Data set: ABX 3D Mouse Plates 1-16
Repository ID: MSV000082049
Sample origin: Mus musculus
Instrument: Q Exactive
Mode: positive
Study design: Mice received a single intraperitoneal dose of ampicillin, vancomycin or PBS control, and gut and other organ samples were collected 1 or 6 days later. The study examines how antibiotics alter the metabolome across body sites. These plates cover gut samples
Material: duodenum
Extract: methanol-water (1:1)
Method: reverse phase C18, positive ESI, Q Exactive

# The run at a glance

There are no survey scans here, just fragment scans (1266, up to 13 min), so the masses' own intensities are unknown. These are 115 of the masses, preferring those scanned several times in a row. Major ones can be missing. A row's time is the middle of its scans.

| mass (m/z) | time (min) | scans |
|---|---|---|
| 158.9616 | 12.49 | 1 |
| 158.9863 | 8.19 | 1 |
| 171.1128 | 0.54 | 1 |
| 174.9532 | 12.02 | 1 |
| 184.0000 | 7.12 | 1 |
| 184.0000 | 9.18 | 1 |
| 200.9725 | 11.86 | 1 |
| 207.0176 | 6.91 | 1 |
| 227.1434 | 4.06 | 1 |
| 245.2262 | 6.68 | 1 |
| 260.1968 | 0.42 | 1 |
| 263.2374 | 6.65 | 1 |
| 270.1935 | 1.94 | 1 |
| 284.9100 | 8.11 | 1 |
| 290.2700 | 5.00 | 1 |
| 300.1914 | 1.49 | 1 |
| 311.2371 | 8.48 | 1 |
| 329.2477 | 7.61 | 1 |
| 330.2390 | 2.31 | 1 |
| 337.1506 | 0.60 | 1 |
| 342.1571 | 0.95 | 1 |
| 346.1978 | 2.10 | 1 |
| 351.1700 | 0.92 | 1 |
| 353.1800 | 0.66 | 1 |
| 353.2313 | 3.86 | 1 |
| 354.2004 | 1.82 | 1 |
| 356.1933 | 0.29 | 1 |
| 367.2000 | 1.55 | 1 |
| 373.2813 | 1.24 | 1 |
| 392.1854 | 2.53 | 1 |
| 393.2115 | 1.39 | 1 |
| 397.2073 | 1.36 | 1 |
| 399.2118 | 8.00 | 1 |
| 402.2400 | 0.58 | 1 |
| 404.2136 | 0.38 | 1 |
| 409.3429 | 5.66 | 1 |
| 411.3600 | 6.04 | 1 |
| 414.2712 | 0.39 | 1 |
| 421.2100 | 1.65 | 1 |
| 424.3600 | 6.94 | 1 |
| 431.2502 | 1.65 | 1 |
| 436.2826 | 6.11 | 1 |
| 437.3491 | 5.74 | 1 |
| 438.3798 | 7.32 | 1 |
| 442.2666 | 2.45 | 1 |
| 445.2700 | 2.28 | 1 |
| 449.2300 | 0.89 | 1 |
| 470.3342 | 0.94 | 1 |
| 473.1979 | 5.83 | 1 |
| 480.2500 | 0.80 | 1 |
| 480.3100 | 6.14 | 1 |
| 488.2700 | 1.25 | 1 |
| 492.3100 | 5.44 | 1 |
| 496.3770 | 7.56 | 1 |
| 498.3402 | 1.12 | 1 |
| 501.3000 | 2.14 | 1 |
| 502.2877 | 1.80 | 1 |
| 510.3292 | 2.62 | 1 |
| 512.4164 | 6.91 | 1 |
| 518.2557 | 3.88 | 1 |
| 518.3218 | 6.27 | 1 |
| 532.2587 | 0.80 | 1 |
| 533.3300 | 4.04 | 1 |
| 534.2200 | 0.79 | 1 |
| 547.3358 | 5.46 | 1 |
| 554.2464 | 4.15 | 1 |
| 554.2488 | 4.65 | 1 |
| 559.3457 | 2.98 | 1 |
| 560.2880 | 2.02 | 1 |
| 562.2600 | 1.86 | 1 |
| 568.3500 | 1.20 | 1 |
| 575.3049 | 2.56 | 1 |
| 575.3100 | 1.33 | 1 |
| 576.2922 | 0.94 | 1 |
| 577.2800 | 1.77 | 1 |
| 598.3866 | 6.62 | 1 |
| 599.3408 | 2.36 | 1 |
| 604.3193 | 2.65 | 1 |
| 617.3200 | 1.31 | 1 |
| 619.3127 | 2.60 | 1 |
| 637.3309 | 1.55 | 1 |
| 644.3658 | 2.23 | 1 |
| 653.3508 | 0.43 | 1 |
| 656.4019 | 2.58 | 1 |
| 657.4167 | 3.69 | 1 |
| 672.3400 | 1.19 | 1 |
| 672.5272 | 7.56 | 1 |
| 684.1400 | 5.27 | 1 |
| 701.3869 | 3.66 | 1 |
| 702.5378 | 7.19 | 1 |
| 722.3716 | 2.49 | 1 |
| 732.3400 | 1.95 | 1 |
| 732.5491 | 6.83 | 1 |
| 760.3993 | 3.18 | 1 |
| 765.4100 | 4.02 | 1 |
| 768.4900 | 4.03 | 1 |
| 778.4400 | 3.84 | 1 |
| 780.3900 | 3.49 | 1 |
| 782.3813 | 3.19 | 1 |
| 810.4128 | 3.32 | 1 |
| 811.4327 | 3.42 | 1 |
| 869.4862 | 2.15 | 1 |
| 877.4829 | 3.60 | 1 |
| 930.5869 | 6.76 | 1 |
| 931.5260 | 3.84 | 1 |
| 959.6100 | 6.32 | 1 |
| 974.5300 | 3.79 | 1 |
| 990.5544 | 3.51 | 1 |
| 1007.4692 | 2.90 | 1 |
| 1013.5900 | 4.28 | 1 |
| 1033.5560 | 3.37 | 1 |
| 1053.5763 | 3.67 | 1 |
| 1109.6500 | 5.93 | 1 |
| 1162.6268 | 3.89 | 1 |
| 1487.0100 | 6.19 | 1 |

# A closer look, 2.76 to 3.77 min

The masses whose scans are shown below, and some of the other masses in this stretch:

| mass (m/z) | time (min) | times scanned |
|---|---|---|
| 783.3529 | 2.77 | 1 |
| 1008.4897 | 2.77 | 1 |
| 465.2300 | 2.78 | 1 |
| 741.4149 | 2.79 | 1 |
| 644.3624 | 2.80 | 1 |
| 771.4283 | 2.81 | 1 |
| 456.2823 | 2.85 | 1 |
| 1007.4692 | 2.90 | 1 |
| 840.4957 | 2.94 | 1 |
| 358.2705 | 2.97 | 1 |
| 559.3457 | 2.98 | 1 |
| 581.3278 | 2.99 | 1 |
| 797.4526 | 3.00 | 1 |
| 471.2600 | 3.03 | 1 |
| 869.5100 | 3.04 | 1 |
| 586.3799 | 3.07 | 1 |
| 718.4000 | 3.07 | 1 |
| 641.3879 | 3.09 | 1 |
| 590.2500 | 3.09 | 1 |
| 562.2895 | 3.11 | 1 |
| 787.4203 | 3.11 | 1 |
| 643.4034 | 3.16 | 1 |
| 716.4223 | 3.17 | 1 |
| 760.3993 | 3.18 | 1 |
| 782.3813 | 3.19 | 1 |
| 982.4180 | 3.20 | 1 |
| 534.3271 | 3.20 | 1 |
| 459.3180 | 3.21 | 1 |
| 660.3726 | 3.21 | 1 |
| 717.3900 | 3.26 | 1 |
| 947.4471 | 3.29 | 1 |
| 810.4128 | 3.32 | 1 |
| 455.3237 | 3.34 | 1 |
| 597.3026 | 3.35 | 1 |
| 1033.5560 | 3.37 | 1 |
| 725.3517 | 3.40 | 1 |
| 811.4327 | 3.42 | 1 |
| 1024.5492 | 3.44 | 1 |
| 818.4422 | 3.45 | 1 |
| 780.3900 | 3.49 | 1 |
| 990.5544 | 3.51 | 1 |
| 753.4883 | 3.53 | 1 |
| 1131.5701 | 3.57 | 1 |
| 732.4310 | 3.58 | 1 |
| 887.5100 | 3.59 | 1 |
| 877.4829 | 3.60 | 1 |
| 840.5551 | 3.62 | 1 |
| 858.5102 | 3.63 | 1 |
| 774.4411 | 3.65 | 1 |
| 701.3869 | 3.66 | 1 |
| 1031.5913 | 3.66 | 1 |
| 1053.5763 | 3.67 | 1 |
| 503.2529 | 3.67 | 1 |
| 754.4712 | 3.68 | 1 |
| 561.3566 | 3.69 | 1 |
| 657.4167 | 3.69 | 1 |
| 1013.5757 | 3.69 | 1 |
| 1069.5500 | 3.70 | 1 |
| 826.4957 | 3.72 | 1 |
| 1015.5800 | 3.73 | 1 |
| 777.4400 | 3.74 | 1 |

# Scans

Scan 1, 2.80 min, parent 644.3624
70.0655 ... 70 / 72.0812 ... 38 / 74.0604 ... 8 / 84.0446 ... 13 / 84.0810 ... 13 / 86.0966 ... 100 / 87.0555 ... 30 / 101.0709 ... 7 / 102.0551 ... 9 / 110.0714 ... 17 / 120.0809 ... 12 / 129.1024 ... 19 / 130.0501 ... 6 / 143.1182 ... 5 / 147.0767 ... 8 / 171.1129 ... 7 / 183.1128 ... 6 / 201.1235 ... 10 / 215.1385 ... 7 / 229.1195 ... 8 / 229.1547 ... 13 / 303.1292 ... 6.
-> Ion C28H50N7O10+, likely [M+H]+ of C28H49N7O10; structure open. This scan alone may not settle the call. Estimated probability 0.85.
Annotated peaks: m/z 70.0655 C4H8N+; m/z 72.0812 C4H10N+; m/z 74.0604 C3H8NO+; m/z 84.0446 C4H6NO+; m/z 84.0810 C5H10N+; m/z 86.0966 C5H12N+; m/z 87.0555 C3H7N2O+; m/z 101.0709 C4H9N2O+; m/z 102.0551 C4H8NO2+; m/z 110.0714 C5H8N3+; m/z 120.0809 C8H10N+; m/z 130.0501 C5H8NO3+; m/z 143.1182 C7H15N2O+; m/z 147.0767 C5H11N2O3+; m/z 171.1129 C8H15N2O2+; m/z 183.1128 C9H15N2O2+; m/z 201.1235 C9H17N2O3+; m/z 215.1385 C10H19N2O3+; m/z 229.1547 C11H21N2O3+

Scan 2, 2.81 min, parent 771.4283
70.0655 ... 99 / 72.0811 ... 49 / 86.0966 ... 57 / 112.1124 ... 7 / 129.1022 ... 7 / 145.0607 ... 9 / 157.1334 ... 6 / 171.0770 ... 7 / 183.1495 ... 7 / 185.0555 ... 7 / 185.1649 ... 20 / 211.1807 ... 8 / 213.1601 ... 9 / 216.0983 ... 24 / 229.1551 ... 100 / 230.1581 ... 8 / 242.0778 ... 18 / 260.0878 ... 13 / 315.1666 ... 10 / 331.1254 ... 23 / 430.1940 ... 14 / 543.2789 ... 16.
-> Ion formula probably C34H59N8O12+. Estimated probability 0.69.
Annotated peaks: m/z 70.0655 C4H8N+; m/z 72.0811 C4H10N+; m/z 86.0966 C5H12N+; m/z 112.1124 C7H14N+; m/z 145.0607 C5H9N2O3+; m/z 157.1334 C8H17N2O+; m/z 171.0770 C7H11N2O3+; m/z 183.1495 C10H19N2O+; m/z 185.0555 C7H9N2O4+; m/z 185.1649 C10H21N2O+; m/z 211.1807 C12H23N2O+; m/z 213.1601 C11H21N2O2+; m/z 216.0983 C8H14N3O4+; m/z 229.1551 C11H21N2O3+; m/z 242.0778 C9H12N3O5+; m/z 260.0878 C9H14N3O6+

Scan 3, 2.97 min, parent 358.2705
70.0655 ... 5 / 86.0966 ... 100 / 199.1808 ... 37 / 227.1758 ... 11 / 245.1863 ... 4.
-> Ion C18H36N3O4+, likely [M+H]+ of C18H35N3O4; structure open. Estimated probability 0.99.
Candidates for C18H35N3O4 [M+H]+, with the chance of each: Leu-leu-leu, CC(C)CC(N)C(=O)NC(CC(C)C)C(=O)NC(CC(C)C)C(=O)O (0.15); Ile-Ile-Ile, CCC(C)C(N)C(=O)NC(C(=O)NC(C(=O)O)C(C)CC)C(C)CC (0.04); not listed (0.81)
Annotated peaks: m/z 70.0655 C4H8N+; m/z 86.0966 C5H12N+; m/z 199.1808 C11H23N2O+ (C7H13NO3 lost); m/z 227.1758 C12H23N2O2+ (C6H13NO2 lost); m/z 245.1863 C12H25N2O3+ (C6H11NO lost)

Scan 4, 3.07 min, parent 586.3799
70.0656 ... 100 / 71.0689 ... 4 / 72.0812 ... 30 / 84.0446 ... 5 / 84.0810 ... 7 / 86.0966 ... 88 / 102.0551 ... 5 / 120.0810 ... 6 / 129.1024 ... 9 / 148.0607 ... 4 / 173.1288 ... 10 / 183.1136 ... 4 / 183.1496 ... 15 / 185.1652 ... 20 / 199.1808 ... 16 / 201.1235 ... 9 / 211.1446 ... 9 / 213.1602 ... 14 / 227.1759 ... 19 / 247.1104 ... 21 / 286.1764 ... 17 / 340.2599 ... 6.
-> Ion C28H52N5O8+, likely [M+H]+ of C28H51N5O8; structure open. Estimated probability 0.86.
Annotated peaks: m/z 70.0656 C4H8N+; m/z 72.0812 C4H10N+; m/z 84.0446 C4H6NO+; m/z 84.0810 C5H10N+; m/z 86.0966 C5H12N+; m/z 102.0551 C4H8NO2+; m/z 120.0810 C8H10N+; m/z 148.0607 C5H10NO4+; m/z 173.1288 C8H17N2O2+; m/z 183.1136 C9H15N2O2+; m/z 183.1496 C10H19N2O+; m/z 185.1652 C10H21N2O+; m/z 199.1808 C11H23N2O+; m/z 201.1235 C9H17N2O3+; m/z 211.1446 C11H19N2O2+; m/z 213.1602 C11H21N2O2+; m/z 227.1759 C12H23N2O2+; m/z 247.1104 C16H13N3+•; m/z 286.1764 C13H24N3O4+; m/z 340.2599 C18H34N3O3+

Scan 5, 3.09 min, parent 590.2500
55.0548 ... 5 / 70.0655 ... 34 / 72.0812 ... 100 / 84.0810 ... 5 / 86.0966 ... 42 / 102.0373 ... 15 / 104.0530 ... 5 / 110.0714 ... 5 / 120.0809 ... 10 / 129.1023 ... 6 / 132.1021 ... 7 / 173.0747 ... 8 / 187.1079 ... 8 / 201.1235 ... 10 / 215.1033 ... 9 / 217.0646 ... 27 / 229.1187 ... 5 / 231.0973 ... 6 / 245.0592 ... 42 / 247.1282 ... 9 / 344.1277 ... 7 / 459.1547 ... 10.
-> Fragments with one fitting formula: 132.1021 C6H14NO2+, 120.0809 C8H10N+, 86.0966 C5H12N+, 72.0812 C4H10N+, 70.0655 C4H8N+. Commonly read as 86.0966 (leucine or isoleucine immonium), 70.0655 (proline immonium), though other structures fit.

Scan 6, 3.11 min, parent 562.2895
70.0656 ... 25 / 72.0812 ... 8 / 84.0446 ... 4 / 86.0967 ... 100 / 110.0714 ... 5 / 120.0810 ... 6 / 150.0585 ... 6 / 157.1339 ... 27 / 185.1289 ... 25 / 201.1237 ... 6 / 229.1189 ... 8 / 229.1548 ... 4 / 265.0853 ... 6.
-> Ion formula probably C24H44N5O8S+. Estimated probability 0.66.
Annotated peaks: m/z 70.0656 C4H8N+; m/z 72.0812 C4H10N+; m/z 84.0446 C4H6NO+; m/z 86.0967 C5H12N+; m/z 110.0714 C5H8N3+; m/z 120.0810 C8H10N+; m/z 150.0585 C5H12NO2S+; m/z 157.1339 C8H17N2O+; m/z 185.1289 C9H17N2O2+; m/z 201.1237 C9H17N2O3+; m/z 229.1189 C10H17N2O4+; m/z 229.1548 C11H21N2O3+

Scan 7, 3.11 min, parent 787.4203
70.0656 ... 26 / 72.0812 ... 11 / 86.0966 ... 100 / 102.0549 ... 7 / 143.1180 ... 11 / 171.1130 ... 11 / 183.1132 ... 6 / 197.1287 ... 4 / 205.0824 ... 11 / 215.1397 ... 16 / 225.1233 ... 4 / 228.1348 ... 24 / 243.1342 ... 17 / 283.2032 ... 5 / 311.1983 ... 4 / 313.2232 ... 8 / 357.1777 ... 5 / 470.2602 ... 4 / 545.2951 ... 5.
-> Ion C34H59N8O13+, likely [M+H]+ of C34H58N8O13; structure open. Estimated probability 0.82.
Annotated peaks: m/z 70.0656 C4H8N+; m/z 72.0812 C4H10N+; m/z 86.0966 C5H12N+; m/z 102.0549 C4H8NO2+; m/z 143.1180 C7H15N2O+; m/z 171.1130 C8H15N2O2+; m/z 183.1132 C9H15N2O2+; m/z 197.1287 C10H17N2O2+; m/z 205.0824 C7H13N2O5+; m/z 215.1397 C10H19N2O3+; m/z 225.1233 C11H17N2O3+; m/z 228.1348 C10H18N3O3+; m/z 243.1342 C11H19N2O4+; m/z 283.2032 C15H27N2O3+; m/z 313.2232 C15H29N4O3+

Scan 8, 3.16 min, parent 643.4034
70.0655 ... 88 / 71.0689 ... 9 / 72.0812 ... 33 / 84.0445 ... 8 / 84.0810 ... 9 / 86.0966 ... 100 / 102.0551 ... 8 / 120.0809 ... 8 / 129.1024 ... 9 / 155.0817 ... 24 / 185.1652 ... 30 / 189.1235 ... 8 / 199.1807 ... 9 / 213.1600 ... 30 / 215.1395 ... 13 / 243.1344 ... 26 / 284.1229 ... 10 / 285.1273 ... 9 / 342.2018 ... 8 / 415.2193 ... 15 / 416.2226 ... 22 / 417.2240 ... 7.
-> Candidate ion formulas, none certain: C30H55N6O9+ 0.21. Fragments with one fitting formula: 155.0817 C7H11N2O2+, 120.0809 C8H10N+, 102.0551 C4H8NO2+, 86.0966 C5H12N+, 84.0810 C5H10N+, 84.0445 C4H6NO+, 72.0812 C4H10N+, 70.0655 C4H8N+. Commonly read as 86.0966 (leucine or isoleucine immonium), 70.0655 (proline immonium), though other structures fit.

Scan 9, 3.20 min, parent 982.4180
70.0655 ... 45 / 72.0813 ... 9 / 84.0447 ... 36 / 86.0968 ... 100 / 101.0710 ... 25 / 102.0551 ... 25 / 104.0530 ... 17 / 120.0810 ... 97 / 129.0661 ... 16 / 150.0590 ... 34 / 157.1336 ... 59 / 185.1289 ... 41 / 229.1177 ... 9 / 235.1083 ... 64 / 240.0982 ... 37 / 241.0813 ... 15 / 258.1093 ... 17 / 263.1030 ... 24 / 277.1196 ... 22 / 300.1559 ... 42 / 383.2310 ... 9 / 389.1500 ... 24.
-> Ion C42H64N9O16S+, likely [M+H]+ of C42H63N9O16S; structure open. Estimated probability 0.77.
Annotated peaks: m/z 70.0655 C4H8N+; m/z 72.0813 C4H10N+; m/z 84.0447 C4H6NO+; m/z 86.0968 C5H12N+; m/z 101.0710 C4H9N2O+; m/z 102.0551 C4H8NO2+; m/z 104.0530 C4H10NS+; m/z 120.0810 C8H10N+; m/z 129.0661 C5H9N2O2+; m/z 150.0590 C5H12NO2S+; m/z 157.1336 C8H17N2O+; m/z 185.1289 C9H17N2O2+

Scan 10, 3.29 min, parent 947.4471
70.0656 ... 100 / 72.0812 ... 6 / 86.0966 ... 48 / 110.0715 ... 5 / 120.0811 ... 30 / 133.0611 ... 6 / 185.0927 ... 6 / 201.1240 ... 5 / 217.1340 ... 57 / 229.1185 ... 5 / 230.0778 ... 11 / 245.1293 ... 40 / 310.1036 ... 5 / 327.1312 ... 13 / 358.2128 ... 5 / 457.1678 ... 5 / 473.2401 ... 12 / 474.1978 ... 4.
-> Ion C42H63N10O15+, likely [M+H]+ of C42H62N10O15; structure open. Estimated probability 0.74.
Annotated peaks: m/z 70.0656 C4H8N+; m/z 72.0812 C4H10N+; m/z 86.0966 C5H12N+; m/z 110.0715 C5H8N3+; m/z 120.0811 C8H10N+; m/z 133.0611 C4H9N2O3+; m/z 185.0927 C8H13N2O3+; m/z 201.1240 C9H17N2O3+; m/z 217.1340 C13H17N2O+; m/z 229.1185 C10H17N2O4+; m/z 230.0778 C8H12N3O5+; m/z 245.1293 C14H17N2O2+; m/z 310.1036 C13H16N3O6+; m/z 358.2128 C20H28N3O3+

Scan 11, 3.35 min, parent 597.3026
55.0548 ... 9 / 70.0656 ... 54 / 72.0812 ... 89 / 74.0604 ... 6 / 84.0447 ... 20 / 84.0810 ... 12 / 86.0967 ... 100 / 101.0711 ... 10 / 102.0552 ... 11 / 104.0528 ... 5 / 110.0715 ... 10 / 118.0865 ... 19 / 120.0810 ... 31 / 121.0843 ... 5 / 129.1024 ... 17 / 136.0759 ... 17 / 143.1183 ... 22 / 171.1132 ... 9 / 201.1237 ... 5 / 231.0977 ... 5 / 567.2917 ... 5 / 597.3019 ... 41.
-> Candidate ion formulas, none certain: C29H45N2O11+ 0.33. Fragments with one fitting formula: 171.1132 C8H15N2O2+, 143.1183 C7H15N2O+, 136.0759 C8H10NO+, 120.0810 C8H10N+, 118.0865 C5H12NO2+, 110.0715 C5H8N3+, 102.0552 C4H8NO2+, 101.0711 C4H9N2O+, 86.0967 C5H12N+, 84.0810 C5H10N+, 84.0447 C4H6NO+, 74.0604 C3H8NO+, 72.0812 C4H10N+, 70.0656 C4H8N+, 55.0548 C4H7+. Commonly read as 136.0759 (tyrosine immonium), 120.0810 (phenylalanine immonium), 86.0967 (leucine or isoleucine immonium), though other structures fit.

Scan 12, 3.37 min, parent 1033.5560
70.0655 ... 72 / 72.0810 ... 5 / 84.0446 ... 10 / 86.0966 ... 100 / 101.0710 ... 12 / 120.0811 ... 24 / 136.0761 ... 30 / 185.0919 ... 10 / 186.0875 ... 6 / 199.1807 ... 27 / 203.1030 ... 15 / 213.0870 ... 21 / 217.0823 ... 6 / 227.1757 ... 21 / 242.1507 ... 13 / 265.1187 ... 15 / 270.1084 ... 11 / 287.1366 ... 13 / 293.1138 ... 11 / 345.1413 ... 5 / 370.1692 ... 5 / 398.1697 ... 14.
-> Fragments with one fitting formula: 136.0761 C8H10NO+, 120.0811 C8H10N+, 101.0710 C4H9N2O+, 86.0966 C5H12N+, 84.0446 C4H6NO+, 72.0810 C4H10N+, 70.0655 C4H8N+. Commonly read as 136.0761 (tyrosine immonium), 120.0811 (phenylalanine immonium), 86.0966 (leucine or isoleucine immonium), though other structures fit.

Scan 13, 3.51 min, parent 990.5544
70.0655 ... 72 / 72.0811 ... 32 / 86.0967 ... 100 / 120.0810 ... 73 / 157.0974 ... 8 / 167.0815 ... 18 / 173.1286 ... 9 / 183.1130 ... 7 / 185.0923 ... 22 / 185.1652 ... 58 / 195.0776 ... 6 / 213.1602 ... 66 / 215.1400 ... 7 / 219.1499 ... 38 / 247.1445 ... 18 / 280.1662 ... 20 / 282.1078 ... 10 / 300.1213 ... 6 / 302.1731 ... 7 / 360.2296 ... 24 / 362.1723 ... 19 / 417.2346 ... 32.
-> Ion C47H76N9O14+, likely [M+H]+ of C47H75N9O14; structure open. Estimated probability 0.88.
Annotated peaks: m/z 70.0655 C4H8N+; m/z 72.0811 C4H10N+; m/z 86.0967 C5H12N+; m/z 120.0810 C8H10N+; m/z 157.0974 C7H13N2O2+; m/z 167.0815 C8H11N2O2+; m/z 173.1286 C8H17N2O2+; m/z 183.1130 C9H15N2O2+; m/z 185.0923 C8H13N2O3+; m/z 185.1652 C10H21N2O+; m/z 195.0776 C9H11N2O3+; m/z 213.1602 C11H21N2O2+; m/z 215.1400 C10H19N2O3+; m/z 219.1499 C13H19N2O+; m/z 247.1445 C14H19N2O2+; m/z 280.1662 C14H22N3O3+; m/z 300.1213 C13H14N7O2+; m/z 302.1731 C14H20N7O+; m/z 360.2296 C20H30N3O3+

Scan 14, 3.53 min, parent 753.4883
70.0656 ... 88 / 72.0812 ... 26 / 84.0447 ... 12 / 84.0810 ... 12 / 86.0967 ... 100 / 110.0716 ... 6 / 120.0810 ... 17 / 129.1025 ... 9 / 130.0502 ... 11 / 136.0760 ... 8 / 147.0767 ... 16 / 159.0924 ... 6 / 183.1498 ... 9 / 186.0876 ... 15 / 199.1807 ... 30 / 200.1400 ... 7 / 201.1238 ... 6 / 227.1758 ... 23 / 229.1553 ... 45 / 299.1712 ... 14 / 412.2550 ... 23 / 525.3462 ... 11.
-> Ion C36H65N8O9+, likely [M+H]+ of C36H64N8O9; structure open. Estimated probability 0.86.
Annotated peaks: m/z 70.0656 C4H8N+; m/z 72.0812 C4H10N+; m/z 84.0447 C4H6NO+; m/z 84.0810 C5H10N+; m/z 86.0967 C5H12N+; m/z 110.0716 C5H8N3+; m/z 120.0810 C8H10N+; m/z 130.0502 C5H8NO3+; m/z 136.0760 C8H10NO+; m/z 147.0767 C5H11N2O3+; m/z 159.0924 C10H11N2+; m/z 183.1498 C10H19N2O+; m/z 186.0876 C7H12N3O3+; m/z 199.1807 C11H23N2O+; m/z 200.1400 C9H18N3O2+; m/z 201.1238 C9H17N2O3+; m/z 227.1758 C12H23N2O2+; m/z 229.1553 C11H21N2O3+

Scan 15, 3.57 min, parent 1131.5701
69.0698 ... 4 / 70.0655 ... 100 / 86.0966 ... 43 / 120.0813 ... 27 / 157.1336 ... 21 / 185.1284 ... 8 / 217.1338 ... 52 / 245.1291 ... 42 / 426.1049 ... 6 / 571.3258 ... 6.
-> Fragments with one fitting formula: 157.1336 C8H17N2O+, 120.0813 C8H10N+, 86.0966 C5H12N+, 70.0655 C4H8N+. Commonly read as 120.0813 (phenylalanine immonium), 86.0966 (leucine or isoleucine immonium), 70.0655 (proline immonium), though other structures fit.

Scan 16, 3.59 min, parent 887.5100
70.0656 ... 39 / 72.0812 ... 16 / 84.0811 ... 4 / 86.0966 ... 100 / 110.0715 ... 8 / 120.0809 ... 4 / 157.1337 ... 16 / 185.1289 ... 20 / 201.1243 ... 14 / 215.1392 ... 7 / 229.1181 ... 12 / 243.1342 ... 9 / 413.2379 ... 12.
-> Fragments with one fitting formula: 157.1337 C8H17N2O+, 110.0715 C5H8N3+, 86.0966 C5H12N+, 72.0812 C4H10N+, 70.0656 C4H8N+. Commonly read as 86.0966 (leucine or isoleucine immonium), 70.0656 (proline immonium), though other structures fit.

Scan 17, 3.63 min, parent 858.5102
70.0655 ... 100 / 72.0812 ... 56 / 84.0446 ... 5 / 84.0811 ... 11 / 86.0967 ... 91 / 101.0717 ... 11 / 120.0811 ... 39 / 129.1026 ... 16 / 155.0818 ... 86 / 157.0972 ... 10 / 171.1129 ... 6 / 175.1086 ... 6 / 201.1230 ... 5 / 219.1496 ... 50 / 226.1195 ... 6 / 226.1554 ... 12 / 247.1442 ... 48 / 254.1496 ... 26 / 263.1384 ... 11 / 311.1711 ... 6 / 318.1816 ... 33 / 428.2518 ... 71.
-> Fragments with one fitting formula: 157.0972 C7H13N2O2+, 155.0818 C7H11N2O2+, 120.0811 C8H10N+, 101.0717 C4H9N2O+, 86.0967 C5H12N+, 84.0811 C5H10N+, 84.0446 C4H6NO+, 72.0812 C4H10N+, 70.0655 C4H8N+. Commonly read as 120.0811 (phenylalanine immonium), 86.0967 (leucine or isoleucine immonium), 70.0655 (proline immonium), though other structures fit.

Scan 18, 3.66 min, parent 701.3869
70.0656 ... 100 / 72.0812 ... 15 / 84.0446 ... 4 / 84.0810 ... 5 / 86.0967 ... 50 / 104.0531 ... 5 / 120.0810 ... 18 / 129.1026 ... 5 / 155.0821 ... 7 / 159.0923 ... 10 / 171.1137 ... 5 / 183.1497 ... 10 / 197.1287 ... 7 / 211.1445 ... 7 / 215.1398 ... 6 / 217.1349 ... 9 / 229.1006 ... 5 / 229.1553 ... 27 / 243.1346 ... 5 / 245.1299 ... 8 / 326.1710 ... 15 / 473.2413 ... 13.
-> Ion formula probably C35H53N6O9+. Estimated probability 0.66.
Annotated peaks: m/z 70.0656 C4H8N+; m/z 72.0812 C4H10N+; m/z 84.0446 C4H6NO+; m/z 84.0810 C5H10N+; m/z 86.0967 C5H12N+; m/z 120.0810 C8H10N+; m/z 155.0821 C7H11N2O2+; m/z 159.0923 C10H11N2+; m/z 171.1137 C8H15N2O2+; m/z 183.1497 C10H19N2O+; m/z 197.1287 C10H17N2O2+; m/z 211.1445 C11H19N2O2+; m/z 215.1398 C10H19N2O3+; m/z 217.1349 C13H17N2O+; m/z 229.1006 C18H13+; m/z 229.1553 C11H21N2O3+; m/z 245.1299 C14H17N2O2+; m/z 326.1710 C15H24N3O5+; m/z 473.2413 C24H33N4O6+

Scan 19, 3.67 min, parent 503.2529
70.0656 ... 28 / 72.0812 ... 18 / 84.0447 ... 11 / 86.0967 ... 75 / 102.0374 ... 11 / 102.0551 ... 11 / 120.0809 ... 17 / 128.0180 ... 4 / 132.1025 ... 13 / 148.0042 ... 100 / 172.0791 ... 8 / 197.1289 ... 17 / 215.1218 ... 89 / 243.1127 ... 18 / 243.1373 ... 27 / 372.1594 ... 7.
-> Fragments with one fitting formula: 132.1025 C6H14NO2+, 120.0809 C8H10N+, 102.0551 C4H8NO2+, 86.0967 C5H12N+, 84.0447 C4H6NO+, 72.0812 C4H10N+, 70.0656 C4H8N+. Commonly read as 120.0809 (phenylalanine immonium), 86.0967 (leucine or isoleucine immonium), 70.0656 (proline immonium), though other structures fit.

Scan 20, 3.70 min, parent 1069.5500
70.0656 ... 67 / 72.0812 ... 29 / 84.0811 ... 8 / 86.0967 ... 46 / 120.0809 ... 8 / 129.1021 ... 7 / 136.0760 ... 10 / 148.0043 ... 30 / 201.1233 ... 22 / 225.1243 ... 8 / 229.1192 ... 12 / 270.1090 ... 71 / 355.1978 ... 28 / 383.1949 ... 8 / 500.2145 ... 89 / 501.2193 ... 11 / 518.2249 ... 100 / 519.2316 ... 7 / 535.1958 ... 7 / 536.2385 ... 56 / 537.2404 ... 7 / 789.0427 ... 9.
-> Ion formula probably C52H90KN2O14S2+. Another ion of the same compound would help confirm this. Estimated probability 0.71.
Annotated peaks: m/z 70.0656 C4H8N+; m/z 72.0812 C4H10N+; m/z 84.0811 C5H10N+; m/z 86.0967 C5H12N+; m/z 120.0809 C8H10N+; m/z 136.0760 C8H10NO+; m/z 148.0043 C5H5KN2O+•; m/z 201.1233 C9H17N2O3+; m/z 225.1243 C11H17N2O3+; m/z 229.1192 C10H17N2O4+

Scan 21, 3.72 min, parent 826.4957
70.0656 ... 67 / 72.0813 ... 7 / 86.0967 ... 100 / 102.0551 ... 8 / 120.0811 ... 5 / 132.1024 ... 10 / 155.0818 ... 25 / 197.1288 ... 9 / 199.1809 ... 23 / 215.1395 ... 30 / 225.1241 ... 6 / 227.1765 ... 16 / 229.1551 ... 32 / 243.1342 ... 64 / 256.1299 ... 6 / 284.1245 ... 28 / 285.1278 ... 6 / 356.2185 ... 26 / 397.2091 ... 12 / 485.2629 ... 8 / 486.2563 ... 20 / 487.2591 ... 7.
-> Fragments with one fitting formula: 155.0818 C7H11N2O2+, 132.1024 C6H14NO2+, 120.0811 C8H10N+, 102.0551 C4H8NO2+, 86.0967 C5H12N+, 72.0813 C4H10N+, 70.0656 C4H8N+. Commonly read as 86.0967 (leucine or isoleucine immonium), 70.0656 (proline immonium), though other structures fit.

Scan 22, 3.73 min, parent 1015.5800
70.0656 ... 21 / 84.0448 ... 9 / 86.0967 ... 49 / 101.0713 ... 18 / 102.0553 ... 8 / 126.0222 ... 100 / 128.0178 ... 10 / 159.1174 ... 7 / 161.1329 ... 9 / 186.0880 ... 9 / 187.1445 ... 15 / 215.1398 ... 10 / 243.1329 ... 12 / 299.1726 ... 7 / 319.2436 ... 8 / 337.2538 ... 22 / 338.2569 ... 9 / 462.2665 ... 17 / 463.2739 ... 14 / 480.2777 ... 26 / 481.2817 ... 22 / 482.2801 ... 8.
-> Fragments with one fitting formula: 161.1329 C12H17+, 159.1174 C12H15+, 102.0553 C4H8NO2+, 101.0713 C4H9N2O+, 86.0967 C5H12N+, 84.0448 C4H6NO+, 70.0656 C4H8N+. Commonly read as 86.0967 (leucine or isoleucine immonium), 70.0656 (proline immonium), though other structures fit.

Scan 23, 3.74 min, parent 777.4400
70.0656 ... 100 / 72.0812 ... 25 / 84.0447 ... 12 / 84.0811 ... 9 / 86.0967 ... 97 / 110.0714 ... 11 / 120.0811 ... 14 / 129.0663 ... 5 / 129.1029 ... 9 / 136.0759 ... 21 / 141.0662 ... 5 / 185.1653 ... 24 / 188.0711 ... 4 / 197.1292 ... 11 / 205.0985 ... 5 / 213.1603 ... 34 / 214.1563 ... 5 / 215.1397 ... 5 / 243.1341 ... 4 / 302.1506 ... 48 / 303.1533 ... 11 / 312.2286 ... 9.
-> Fragments with one fitting formula: 141.0662 C6H9N2O2+, 136.0759 C8H10NO+, 120.0811 C8H10N+, 110.0714 C5H8N3+, 86.0967 C5H12N+, 84.0811 C5H10N+, 84.0447 C4H6NO+, 72.0812 C4H10N+, 70.0656 C4H8N+. Commonly read as 136.0759 (tyrosine immonium), 86.0967 (leucine or isoleucine immonium), 70.0656 (proline immonium), though other structures fit.

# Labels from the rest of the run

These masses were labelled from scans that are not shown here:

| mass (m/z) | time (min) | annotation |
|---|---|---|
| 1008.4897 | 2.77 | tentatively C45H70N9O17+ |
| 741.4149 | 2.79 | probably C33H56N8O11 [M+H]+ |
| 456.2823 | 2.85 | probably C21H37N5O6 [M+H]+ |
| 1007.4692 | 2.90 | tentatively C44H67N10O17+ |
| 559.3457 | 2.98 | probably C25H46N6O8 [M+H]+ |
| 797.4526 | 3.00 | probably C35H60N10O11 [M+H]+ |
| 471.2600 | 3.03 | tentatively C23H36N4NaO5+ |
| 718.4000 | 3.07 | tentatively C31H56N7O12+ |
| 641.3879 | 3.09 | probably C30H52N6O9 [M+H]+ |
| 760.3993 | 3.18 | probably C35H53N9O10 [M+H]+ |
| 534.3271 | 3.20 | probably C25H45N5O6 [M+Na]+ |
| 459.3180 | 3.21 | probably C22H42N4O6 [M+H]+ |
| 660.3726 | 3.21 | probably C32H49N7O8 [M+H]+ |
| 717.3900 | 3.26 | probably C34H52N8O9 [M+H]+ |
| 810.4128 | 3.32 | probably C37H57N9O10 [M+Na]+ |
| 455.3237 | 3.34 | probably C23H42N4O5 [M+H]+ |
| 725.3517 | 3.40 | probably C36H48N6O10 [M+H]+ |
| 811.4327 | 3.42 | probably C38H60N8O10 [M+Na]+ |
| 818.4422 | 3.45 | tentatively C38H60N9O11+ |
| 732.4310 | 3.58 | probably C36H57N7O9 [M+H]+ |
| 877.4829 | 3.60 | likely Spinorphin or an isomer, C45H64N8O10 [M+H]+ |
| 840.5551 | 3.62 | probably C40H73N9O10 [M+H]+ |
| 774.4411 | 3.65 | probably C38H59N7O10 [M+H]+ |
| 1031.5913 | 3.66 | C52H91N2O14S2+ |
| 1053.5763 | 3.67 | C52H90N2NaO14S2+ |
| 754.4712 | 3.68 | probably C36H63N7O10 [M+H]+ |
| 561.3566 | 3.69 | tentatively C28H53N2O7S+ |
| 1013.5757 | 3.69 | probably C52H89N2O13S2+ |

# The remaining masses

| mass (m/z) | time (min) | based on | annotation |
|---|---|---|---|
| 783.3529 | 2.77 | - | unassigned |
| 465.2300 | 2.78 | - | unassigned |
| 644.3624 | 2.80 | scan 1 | probably C28H49N7O10 [M+H]+ |
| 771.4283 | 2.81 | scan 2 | tentatively C34H59N8O12+ |
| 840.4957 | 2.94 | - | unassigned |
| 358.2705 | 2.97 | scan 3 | probably C18H35N3O4 [M+H]+ |
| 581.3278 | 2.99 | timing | probably [M+Na]+ of the molecule that gives 559.3457 (C25H46N6O8) |
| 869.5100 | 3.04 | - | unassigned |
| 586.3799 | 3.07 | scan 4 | probably C28H51N5O8 [M+H]+ |
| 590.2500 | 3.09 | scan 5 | unassigned |
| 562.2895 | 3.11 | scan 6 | tentatively C24H44N5O8S+ |
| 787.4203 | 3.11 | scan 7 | probably C34H58N8O13 [M+H]+ |
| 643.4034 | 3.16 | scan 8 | unassigned |
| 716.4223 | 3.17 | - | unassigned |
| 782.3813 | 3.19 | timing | probably [M+Na]+ of the molecule that gives 760.3993 (C35H53N9O10) |
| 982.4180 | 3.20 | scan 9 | probably C42H63N9O16S [M+H]+ |
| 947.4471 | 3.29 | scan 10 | probably C42H62N10O15 [M+H]+ |
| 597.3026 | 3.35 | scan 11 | unassigned |
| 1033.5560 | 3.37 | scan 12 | unassigned |
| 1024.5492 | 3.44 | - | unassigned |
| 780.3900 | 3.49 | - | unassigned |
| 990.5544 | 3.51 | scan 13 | probably C47H75N9O14 [M+H]+ |
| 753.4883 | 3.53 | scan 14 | probably C36H64N8O9 [M+H]+ |
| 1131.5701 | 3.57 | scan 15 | unassigned |
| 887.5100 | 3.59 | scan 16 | unassigned |
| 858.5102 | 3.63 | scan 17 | unassigned |
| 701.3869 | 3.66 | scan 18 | tentatively C35H53N6O9+ |
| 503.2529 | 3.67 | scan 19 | unassigned |
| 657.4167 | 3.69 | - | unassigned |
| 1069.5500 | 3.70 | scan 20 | tentatively C52H90KN2O14S2+ |
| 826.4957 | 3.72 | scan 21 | unassigned |
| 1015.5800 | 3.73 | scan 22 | unassigned |
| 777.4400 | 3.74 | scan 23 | unassigned |

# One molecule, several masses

- At 2.98 min, 2 masses probably come from one molecule, C25H46N6O8: 559.3457 [M+H]+ and 581.3278 [M+Na]+.
- At 3.18 min, 2 masses probably come from one molecule, C35H53N9O10: 760.3993 [M+H]+ and 782.3813 [M+Na]+.